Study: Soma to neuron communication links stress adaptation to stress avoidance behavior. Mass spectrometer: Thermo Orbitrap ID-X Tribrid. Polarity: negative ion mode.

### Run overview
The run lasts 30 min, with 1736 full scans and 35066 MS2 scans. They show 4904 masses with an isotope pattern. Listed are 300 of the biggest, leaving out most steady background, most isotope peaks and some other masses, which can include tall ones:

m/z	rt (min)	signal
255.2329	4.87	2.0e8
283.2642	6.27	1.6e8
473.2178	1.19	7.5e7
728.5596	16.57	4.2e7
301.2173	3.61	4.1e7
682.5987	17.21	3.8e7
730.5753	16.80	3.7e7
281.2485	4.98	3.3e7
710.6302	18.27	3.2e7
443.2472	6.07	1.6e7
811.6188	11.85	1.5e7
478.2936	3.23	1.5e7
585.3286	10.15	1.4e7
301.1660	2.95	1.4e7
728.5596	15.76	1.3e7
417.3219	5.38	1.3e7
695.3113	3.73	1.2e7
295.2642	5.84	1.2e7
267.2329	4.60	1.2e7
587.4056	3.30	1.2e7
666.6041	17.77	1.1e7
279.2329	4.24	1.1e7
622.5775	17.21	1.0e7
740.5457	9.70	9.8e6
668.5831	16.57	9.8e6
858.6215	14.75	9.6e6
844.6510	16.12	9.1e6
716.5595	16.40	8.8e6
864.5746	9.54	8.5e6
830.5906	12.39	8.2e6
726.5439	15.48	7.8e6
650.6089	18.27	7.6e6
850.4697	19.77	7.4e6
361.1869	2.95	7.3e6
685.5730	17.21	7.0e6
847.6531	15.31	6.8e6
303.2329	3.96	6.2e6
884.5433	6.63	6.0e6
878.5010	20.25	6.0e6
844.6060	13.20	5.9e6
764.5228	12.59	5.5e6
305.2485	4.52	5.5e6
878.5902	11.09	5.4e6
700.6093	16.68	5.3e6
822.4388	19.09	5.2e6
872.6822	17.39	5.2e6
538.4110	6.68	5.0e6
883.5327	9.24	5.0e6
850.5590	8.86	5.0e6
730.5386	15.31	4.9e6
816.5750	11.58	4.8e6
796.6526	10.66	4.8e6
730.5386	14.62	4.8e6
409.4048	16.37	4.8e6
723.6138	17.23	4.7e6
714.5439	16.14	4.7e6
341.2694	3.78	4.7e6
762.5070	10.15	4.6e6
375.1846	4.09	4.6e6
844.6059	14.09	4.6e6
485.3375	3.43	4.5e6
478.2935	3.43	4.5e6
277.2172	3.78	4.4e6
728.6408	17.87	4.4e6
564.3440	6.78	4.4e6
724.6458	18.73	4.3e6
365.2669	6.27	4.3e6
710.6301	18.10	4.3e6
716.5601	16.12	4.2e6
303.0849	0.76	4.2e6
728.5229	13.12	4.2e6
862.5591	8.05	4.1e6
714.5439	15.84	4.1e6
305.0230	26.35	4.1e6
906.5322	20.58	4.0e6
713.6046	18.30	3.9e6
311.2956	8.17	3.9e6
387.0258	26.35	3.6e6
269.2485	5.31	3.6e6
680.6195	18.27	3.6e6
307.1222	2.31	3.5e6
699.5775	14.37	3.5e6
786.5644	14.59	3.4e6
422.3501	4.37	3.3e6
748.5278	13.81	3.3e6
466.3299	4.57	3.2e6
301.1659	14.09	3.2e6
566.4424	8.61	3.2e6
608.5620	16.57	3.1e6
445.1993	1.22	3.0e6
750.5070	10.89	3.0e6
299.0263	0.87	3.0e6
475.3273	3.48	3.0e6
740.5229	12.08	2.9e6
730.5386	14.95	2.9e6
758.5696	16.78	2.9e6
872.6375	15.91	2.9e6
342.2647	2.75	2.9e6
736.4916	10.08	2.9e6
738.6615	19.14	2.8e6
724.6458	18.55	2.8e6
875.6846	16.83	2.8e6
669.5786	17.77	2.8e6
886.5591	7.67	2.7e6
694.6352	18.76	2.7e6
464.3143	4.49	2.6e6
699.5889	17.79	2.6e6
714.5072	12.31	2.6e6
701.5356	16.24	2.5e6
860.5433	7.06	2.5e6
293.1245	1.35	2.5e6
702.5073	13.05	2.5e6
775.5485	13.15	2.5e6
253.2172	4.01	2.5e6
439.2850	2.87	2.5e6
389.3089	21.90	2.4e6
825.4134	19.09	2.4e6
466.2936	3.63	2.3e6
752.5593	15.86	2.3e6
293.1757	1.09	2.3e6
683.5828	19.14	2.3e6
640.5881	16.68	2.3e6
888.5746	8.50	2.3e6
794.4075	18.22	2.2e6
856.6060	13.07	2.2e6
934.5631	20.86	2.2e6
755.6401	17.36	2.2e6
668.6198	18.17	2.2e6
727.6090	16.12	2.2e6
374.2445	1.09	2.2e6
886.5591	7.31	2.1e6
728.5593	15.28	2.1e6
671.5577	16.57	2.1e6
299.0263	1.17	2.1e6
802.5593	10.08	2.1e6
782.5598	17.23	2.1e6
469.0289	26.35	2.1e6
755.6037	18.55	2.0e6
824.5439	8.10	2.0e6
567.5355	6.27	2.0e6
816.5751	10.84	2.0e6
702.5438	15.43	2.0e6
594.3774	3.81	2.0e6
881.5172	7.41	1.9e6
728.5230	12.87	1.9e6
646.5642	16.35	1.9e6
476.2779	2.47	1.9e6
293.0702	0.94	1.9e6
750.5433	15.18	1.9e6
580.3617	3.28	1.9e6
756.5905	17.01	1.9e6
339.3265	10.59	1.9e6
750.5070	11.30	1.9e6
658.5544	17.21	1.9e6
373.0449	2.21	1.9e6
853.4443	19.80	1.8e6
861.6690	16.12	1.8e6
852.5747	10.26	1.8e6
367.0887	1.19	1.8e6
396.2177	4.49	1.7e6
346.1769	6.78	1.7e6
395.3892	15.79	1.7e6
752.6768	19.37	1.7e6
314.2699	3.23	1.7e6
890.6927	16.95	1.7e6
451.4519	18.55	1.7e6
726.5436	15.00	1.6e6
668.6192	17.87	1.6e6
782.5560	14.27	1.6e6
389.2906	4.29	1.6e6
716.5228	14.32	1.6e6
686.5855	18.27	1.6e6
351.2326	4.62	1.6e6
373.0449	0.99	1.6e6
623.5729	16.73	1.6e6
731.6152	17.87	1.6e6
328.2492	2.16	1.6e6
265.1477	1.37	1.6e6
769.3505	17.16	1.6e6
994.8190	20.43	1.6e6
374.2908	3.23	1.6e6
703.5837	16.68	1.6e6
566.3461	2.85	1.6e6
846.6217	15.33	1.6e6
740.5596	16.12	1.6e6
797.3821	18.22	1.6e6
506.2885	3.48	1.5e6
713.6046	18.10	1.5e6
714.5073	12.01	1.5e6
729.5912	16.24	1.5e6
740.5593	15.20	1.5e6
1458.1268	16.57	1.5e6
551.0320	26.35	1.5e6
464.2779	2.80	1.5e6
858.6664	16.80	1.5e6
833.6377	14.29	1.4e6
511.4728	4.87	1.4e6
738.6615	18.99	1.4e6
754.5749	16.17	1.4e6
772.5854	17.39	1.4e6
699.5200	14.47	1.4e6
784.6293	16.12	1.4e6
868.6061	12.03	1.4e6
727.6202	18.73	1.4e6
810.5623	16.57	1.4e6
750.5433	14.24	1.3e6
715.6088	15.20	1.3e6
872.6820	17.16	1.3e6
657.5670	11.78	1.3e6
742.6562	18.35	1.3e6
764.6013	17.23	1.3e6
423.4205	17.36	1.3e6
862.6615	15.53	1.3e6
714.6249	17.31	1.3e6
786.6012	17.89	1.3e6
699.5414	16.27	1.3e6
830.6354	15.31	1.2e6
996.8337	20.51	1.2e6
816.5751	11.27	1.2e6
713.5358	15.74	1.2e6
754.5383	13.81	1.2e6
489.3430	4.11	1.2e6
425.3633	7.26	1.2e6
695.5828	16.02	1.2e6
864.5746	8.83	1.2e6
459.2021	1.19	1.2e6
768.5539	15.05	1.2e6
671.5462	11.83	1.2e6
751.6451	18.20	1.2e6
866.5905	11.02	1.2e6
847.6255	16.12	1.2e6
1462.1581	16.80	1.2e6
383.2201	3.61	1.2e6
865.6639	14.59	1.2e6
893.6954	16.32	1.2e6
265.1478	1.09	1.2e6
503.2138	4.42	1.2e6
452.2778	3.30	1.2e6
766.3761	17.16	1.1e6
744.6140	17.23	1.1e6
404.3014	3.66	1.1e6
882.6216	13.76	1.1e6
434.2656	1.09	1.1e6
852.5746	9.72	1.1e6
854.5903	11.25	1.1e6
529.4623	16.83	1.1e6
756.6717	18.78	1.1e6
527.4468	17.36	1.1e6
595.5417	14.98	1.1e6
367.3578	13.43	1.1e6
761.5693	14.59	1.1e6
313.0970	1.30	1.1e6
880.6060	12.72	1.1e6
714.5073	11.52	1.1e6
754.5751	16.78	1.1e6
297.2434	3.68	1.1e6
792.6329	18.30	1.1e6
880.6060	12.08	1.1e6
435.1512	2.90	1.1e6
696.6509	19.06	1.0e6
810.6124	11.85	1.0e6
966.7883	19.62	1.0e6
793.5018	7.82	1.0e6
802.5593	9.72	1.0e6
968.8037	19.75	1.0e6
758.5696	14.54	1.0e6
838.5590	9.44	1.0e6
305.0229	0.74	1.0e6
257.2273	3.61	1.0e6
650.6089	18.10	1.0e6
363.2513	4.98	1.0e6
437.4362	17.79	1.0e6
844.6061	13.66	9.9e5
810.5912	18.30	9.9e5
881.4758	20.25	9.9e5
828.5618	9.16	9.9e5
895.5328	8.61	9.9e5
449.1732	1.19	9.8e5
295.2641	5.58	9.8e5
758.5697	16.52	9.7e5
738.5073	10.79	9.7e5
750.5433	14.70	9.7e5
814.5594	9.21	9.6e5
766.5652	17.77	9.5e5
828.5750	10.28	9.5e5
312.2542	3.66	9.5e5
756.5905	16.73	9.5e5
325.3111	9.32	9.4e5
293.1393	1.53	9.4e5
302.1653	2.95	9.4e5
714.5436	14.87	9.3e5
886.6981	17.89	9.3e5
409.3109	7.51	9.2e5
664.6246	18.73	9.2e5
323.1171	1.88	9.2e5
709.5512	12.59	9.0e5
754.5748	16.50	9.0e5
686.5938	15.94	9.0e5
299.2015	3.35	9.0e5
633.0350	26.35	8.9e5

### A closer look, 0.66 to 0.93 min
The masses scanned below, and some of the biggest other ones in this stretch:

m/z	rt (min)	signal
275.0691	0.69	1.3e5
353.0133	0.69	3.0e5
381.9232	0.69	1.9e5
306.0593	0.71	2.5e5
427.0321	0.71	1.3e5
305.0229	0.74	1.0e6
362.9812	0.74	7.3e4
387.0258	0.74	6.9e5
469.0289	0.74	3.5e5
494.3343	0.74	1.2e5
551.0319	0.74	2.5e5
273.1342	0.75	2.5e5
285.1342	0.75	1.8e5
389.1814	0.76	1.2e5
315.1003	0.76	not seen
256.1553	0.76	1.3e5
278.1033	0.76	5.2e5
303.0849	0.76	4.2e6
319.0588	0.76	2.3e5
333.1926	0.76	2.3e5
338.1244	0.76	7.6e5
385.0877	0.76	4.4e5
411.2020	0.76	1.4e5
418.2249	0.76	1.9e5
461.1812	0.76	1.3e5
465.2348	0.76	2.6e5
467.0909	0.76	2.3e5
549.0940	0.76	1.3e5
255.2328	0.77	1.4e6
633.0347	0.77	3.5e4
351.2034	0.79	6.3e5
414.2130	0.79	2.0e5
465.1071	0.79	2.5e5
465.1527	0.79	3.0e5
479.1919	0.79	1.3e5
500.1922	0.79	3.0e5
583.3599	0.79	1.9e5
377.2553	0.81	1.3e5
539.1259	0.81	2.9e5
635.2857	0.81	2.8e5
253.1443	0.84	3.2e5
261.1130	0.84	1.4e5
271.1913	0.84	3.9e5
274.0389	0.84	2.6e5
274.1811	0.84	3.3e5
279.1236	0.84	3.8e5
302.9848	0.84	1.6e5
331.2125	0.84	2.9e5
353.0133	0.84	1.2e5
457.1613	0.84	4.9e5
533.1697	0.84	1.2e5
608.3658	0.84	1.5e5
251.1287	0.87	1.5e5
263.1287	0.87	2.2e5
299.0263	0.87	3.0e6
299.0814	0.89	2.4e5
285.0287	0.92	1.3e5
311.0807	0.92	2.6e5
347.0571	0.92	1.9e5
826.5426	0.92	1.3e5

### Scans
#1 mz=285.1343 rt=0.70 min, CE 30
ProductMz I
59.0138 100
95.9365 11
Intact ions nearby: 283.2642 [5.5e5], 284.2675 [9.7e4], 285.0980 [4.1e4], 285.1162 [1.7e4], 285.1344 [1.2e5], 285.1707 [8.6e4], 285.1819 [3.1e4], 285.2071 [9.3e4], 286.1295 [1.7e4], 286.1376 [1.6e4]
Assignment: The ion is C14H21O6-. A better scan would help confirm this. Estimated probability 0.95. The spectrum may be mixed.
Annotated peaks:
  59.0138 = C2H3O2-

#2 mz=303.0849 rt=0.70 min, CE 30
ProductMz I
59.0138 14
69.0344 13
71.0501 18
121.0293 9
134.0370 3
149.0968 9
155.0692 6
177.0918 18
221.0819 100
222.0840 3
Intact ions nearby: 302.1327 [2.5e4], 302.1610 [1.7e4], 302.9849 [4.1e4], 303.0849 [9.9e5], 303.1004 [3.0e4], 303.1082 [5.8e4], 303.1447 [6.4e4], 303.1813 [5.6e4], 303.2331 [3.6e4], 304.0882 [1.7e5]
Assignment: Not annotated.

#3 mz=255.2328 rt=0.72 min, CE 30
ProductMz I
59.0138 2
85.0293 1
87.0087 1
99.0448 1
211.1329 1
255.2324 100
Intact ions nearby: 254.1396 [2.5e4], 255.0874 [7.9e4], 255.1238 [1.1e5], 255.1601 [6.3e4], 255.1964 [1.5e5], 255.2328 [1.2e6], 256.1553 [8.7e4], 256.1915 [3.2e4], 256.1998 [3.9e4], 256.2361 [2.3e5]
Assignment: Ion C16H31O2-, likely [M-H]- of C16H32O2; structure open. Estimated probability 0.70.
Annotated peaks:
  59.0138 = C2H3O2-
  85.0293 = C4H5O2-
  99.0448 = C5H7O2-
  255.2324 = C16H31O2- precursor

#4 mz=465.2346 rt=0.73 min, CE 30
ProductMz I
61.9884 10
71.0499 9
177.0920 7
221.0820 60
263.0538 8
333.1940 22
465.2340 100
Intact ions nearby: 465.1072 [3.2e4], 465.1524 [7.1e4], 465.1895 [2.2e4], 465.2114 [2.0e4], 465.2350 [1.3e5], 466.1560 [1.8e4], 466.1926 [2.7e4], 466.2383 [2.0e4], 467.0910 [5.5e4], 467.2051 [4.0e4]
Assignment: Precursor loses C5H8O4 to 333.1940. The spectrum may be mixed.

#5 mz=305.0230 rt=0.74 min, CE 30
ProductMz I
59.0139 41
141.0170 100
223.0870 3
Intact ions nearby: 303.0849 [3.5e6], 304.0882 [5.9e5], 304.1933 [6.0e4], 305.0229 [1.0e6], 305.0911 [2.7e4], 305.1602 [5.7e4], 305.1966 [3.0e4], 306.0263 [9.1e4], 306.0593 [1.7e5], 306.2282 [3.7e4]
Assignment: Probably not a sample metabolite as such: salt cluster ion, C8H12O8Na3-. Estimated probability 0.96.

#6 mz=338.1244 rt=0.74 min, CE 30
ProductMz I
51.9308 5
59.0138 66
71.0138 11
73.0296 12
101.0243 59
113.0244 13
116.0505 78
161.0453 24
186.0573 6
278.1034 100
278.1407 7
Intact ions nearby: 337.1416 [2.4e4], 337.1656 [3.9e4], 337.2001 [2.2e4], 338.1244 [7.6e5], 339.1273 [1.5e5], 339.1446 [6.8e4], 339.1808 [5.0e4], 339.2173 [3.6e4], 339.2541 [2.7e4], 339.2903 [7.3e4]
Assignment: The ion is C16H20NO7-. Estimated probability 0.96.
Annotated peaks:
  59.0138 = C2H3O2-
  71.0138 = C3H3O2-
  73.0296 = C3H5O2-
  101.0243 = C4H5O3-
  113.0244 = C5H5O3-
  116.0505 = C8H6N-
  161.0453 = C6H9O5-
  278.1034 = C14H16NO5- (C2H4O2 lost)

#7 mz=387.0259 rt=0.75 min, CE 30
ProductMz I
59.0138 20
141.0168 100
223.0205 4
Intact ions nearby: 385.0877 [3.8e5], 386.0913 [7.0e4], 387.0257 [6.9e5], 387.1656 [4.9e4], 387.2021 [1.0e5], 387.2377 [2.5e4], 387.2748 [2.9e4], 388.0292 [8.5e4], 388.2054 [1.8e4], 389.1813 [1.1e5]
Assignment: Probably not a sample metabolite as such: salt cluster ion, C10H15O10Na4-. Estimated probability 0.86.

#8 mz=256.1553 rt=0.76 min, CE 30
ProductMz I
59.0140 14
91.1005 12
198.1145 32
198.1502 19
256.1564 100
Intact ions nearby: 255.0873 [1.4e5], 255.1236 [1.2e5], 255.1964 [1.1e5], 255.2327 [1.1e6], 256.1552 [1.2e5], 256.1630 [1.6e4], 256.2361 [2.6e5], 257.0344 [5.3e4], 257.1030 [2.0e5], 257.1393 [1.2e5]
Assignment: Ion formula probably C13H22NO4-. Estimated probability 0.85. The spectrum may be mixed.
Annotated peaks:
  59.0140 = C2H3O2-
  198.1145 = C10H16NO3- (C3H6O lost)
  198.1502 = C11H20NO2- (C2H2O2 lost)
  256.1564 = C13H22NO4- precursor

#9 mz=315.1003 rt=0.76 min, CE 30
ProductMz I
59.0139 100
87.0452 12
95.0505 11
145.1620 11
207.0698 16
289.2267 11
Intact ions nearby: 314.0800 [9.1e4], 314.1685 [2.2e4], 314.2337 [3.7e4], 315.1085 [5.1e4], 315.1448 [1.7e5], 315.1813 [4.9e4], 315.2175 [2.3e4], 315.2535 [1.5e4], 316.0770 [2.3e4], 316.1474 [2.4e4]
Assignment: Ion formula probably C15H20ClO5-. Estimated probability 0.65.
Annotated peaks:
  59.0139 = C2H3O2-
  87.0452 = C4H7O2-
  95.0505 = C6H7O-

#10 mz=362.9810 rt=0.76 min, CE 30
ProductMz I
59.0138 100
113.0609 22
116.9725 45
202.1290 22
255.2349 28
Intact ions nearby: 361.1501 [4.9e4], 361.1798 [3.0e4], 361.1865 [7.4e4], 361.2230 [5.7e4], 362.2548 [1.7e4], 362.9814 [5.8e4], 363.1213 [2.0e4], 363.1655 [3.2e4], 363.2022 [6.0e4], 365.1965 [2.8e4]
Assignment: Probably not a sample metabolite as such: salt cluster ion, C8H12O8ClNa4-. Estimated probability 0.94. The spectrum may be mixed.

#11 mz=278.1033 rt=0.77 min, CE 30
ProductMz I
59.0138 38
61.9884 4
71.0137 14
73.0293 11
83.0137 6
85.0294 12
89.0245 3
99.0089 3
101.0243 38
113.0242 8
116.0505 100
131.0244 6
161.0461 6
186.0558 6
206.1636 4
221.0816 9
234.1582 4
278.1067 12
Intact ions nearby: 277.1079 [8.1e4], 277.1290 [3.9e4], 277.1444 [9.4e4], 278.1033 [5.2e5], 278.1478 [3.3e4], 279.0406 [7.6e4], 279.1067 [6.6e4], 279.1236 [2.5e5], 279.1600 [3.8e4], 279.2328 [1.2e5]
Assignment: Elutes with scan 6, whose fragments include this mass, so it may be a piece formed before the scan. Going by this scan only: Ion formula probably C14H16NO5-. Estimated probability 0.81.
Annotated peaks:
  59.0138 = C2H3O2-
  71.0137 = C3H3O2-
  73.0293 = C3H5O2-
  83.0137 = C4H3O2-
  85.0294 = C4H5O2-
  101.0243 = C4H5O3-
  113.0242 = C5H5O3-
  116.0505 = C8H6N-
  161.0461 = C6H9O5-
  186.0558 = C11H8NO2- (C3H8O3 lost)
  221.0816 = C12H13O4- (C2H3NO lost)
  278.1067 = C14H16NO5- precursor

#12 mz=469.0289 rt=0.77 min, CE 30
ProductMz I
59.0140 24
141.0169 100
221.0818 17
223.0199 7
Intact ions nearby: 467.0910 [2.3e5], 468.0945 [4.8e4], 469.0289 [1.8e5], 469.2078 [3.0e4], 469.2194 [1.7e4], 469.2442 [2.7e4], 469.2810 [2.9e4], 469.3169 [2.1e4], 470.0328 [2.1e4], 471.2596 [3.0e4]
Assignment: Probably not a sample metabolite as such: salt cluster ion, C12H18O12Na5-. Estimated probability 0.92.

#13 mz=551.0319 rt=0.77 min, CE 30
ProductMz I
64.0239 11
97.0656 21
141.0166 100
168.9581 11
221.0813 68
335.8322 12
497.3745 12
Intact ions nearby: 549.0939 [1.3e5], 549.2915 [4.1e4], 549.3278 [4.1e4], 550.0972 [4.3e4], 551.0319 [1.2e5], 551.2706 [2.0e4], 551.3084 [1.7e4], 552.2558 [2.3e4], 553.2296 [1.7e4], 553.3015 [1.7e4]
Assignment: Probably not a sample metabolite as such: salt cluster ion, C14H21O14Na6-. A better scan would help confirm this. Estimated probability 0.92.

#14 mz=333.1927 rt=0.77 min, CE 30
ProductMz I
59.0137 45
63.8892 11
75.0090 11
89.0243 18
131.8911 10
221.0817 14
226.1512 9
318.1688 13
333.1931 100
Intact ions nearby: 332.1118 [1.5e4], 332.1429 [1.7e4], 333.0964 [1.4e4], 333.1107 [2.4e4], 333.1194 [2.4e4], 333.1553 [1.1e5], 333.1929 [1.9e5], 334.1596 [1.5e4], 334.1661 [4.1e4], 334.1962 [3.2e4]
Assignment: Ion formula probably C16H29O7-. A better scan would help confirm this. Estimated probability 0.88.
Annotated peaks:
  59.0137 = C2H3O2-
  75.0090 = C2H3O3-
  89.0243 = C3H5O3-
  333.1931 = C16H29O7- precursor

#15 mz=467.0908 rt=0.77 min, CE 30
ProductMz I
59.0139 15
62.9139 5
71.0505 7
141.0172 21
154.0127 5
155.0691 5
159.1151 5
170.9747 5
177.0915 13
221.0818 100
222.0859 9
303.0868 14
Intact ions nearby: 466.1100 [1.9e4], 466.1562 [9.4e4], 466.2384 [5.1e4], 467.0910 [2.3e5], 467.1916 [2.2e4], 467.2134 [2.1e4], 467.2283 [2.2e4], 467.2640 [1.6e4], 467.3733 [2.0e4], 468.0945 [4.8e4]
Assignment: Not annotated.

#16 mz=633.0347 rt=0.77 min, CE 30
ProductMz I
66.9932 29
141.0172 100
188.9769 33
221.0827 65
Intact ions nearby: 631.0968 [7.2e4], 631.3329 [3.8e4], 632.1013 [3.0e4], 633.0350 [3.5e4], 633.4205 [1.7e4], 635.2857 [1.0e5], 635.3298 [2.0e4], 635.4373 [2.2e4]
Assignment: Probably not a sample metabolite as such: salt cluster ion, C16H24O16Na7-. A better scan would help confirm this. Estimated probability 0.71.

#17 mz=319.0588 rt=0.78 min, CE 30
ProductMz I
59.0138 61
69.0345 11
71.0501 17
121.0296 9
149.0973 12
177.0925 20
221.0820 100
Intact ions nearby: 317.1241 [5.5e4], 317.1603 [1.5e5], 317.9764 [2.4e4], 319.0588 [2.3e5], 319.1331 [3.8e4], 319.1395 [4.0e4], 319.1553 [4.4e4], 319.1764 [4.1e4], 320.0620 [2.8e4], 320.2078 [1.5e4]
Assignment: Ranked ion formulas (unconfirmed): C12H16O8P- 0.81. The first would be C12H17O8P as [M-H]-. If C12H16O8P-: assigned product ions: 221.0820 C12H13O4-, 177.0925 C11H13O2-, 149.0973 C10H13O-, 121.0296 C7H5O2-, 71.0501 C4H7O-, 69.0345 C4H5O-, 59.0138 C2H3O2-. Precursor loses H3PO4 to 221.0820.

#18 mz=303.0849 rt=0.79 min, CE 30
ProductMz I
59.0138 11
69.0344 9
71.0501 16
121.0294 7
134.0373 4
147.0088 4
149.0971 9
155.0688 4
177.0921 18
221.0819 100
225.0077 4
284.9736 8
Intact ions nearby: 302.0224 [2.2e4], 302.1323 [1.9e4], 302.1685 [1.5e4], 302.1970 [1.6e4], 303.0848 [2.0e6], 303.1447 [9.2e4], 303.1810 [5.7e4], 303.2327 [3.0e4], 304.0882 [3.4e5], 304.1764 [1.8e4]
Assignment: No confident match or formula.

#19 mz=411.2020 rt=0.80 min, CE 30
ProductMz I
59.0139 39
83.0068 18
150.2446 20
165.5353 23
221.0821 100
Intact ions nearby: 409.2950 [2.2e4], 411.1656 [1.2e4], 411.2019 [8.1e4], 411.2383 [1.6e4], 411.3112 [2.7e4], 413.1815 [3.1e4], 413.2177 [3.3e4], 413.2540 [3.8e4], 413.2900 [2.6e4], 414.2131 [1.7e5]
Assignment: Ion formula probably C21H31O8-. Estimated probability 0.86.
Annotated peaks:
  59.0139 = C2H3O2-
  221.0821 = C12H13O4-

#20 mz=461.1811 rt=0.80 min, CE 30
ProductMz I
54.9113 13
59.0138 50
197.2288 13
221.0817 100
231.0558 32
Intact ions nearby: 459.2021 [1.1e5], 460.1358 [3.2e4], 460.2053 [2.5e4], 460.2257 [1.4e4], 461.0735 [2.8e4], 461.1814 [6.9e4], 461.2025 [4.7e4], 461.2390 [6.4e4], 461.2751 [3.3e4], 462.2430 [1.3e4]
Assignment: Ion formula probably C24H29O9-. Estimated probability 0.85. The spectrum may be mixed.
Annotated peaks:
  59.0138 = C2H3O2-
  221.0817 = C12H13O4-

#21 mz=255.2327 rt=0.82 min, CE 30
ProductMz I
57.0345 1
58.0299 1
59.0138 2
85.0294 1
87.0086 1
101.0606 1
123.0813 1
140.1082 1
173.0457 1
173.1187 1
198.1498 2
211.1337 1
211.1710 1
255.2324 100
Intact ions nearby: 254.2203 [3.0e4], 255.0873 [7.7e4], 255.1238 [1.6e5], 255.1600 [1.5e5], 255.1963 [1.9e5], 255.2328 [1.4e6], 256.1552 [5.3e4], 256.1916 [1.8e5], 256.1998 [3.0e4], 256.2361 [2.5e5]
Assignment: Ion C16H31O2-, likely [M-H]- of C16H32O2; structure open.

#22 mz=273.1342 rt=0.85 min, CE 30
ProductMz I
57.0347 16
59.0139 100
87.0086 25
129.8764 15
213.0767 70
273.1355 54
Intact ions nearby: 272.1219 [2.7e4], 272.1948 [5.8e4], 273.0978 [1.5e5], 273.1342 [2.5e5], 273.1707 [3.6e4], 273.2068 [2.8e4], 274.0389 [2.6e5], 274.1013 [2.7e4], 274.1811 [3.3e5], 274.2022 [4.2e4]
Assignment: The ion is C13H21O6-. Estimated probability 1.00.
Annotated peaks:
  57.0347 = C3H5O-
  59.0139 = C2H3O2-
  87.0086 = C3H3O3-
  213.0767 = C10H13O5- (C3H8O lost)
  273.1355 = C13H21O6- precursor

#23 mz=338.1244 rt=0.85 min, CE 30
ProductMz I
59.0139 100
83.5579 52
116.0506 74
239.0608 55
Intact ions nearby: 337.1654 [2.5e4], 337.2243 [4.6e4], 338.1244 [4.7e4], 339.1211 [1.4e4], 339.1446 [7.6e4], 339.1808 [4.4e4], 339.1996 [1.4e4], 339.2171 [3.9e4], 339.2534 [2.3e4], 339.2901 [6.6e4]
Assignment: The ion is C16H20NO7-. A better scan would help confirm this. Estimated probability 0.94.
Annotated peaks:
  59.0139 = C2H3O2-
  116.0506 = C8H6N-

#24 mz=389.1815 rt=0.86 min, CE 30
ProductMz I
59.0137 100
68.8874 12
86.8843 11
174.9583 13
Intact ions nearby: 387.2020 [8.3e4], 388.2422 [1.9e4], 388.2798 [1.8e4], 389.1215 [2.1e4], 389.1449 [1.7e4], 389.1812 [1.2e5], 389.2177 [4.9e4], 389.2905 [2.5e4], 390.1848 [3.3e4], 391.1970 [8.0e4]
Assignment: The ion is C18H29O9-. A better scan would help confirm this. Estimated probability 0.96.
Annotated peaks:
  59.0137 = C2H3O2-

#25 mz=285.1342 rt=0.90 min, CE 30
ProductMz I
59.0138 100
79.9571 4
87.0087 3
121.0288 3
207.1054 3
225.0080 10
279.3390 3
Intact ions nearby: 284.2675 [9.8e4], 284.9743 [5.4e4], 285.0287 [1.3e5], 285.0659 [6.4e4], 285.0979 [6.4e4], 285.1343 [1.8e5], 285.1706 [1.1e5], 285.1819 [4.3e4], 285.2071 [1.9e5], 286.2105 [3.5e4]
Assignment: Ion formula probably C14H21O6-. A better scan would help confirm this. Estimated probability 0.84. The spectrum may be mixed.
Annotated peaks:
  59.0138 = C2H3O2-

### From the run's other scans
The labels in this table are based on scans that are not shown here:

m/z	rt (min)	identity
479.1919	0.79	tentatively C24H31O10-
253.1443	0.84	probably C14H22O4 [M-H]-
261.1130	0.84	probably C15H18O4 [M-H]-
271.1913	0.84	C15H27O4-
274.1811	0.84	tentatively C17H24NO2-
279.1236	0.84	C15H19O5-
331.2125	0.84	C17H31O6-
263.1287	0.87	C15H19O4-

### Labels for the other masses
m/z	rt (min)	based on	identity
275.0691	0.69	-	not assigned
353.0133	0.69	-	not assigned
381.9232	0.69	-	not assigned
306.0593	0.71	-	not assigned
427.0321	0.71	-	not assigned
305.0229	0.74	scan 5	probably a salt cluster ion
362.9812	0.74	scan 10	probably a salt cluster ion
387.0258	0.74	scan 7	probably a salt cluster ion
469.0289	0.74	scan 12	probably a salt cluster ion
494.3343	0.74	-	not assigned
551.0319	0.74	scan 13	probably a salt cluster ion
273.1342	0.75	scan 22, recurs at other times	C13H21O6- (perhaps background, or a peak's tail)
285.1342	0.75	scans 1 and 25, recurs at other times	probably C14H21O6- (the spectrum may be mixed) (perhaps background, or a peak's tail)
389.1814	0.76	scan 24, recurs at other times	probably C18H29O9- (perhaps background, or a peak's tail)
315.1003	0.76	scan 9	tentatively C15H20ClO5- (not in the survey scan, so doubtful)
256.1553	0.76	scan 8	tentatively C13H22NO4- (the spectrum may be mixed)
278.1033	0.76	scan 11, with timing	C14H16NO5-, probably an in-source fragment of the molecule that gives 338.1244 (C16H20NO7-)
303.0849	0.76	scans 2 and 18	not assigned
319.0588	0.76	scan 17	not assigned
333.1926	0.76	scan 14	tentatively C16H29O7-
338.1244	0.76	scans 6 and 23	C16H20NO7-
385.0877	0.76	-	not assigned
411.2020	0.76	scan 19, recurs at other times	tentatively C21H31O8- (perhaps background, or a peak's tail)
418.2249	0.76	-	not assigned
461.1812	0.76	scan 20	tentatively C24H29O9- (the spectrum may be mixed)
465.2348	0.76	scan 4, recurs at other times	not assigned (perhaps background, or a peak's tail)
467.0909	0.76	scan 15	not assigned
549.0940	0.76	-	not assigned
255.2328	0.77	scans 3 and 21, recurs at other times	probably C16H32O2 [M-H]- (perhaps background, or a peak's tail)
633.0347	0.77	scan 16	probably a salt cluster ion
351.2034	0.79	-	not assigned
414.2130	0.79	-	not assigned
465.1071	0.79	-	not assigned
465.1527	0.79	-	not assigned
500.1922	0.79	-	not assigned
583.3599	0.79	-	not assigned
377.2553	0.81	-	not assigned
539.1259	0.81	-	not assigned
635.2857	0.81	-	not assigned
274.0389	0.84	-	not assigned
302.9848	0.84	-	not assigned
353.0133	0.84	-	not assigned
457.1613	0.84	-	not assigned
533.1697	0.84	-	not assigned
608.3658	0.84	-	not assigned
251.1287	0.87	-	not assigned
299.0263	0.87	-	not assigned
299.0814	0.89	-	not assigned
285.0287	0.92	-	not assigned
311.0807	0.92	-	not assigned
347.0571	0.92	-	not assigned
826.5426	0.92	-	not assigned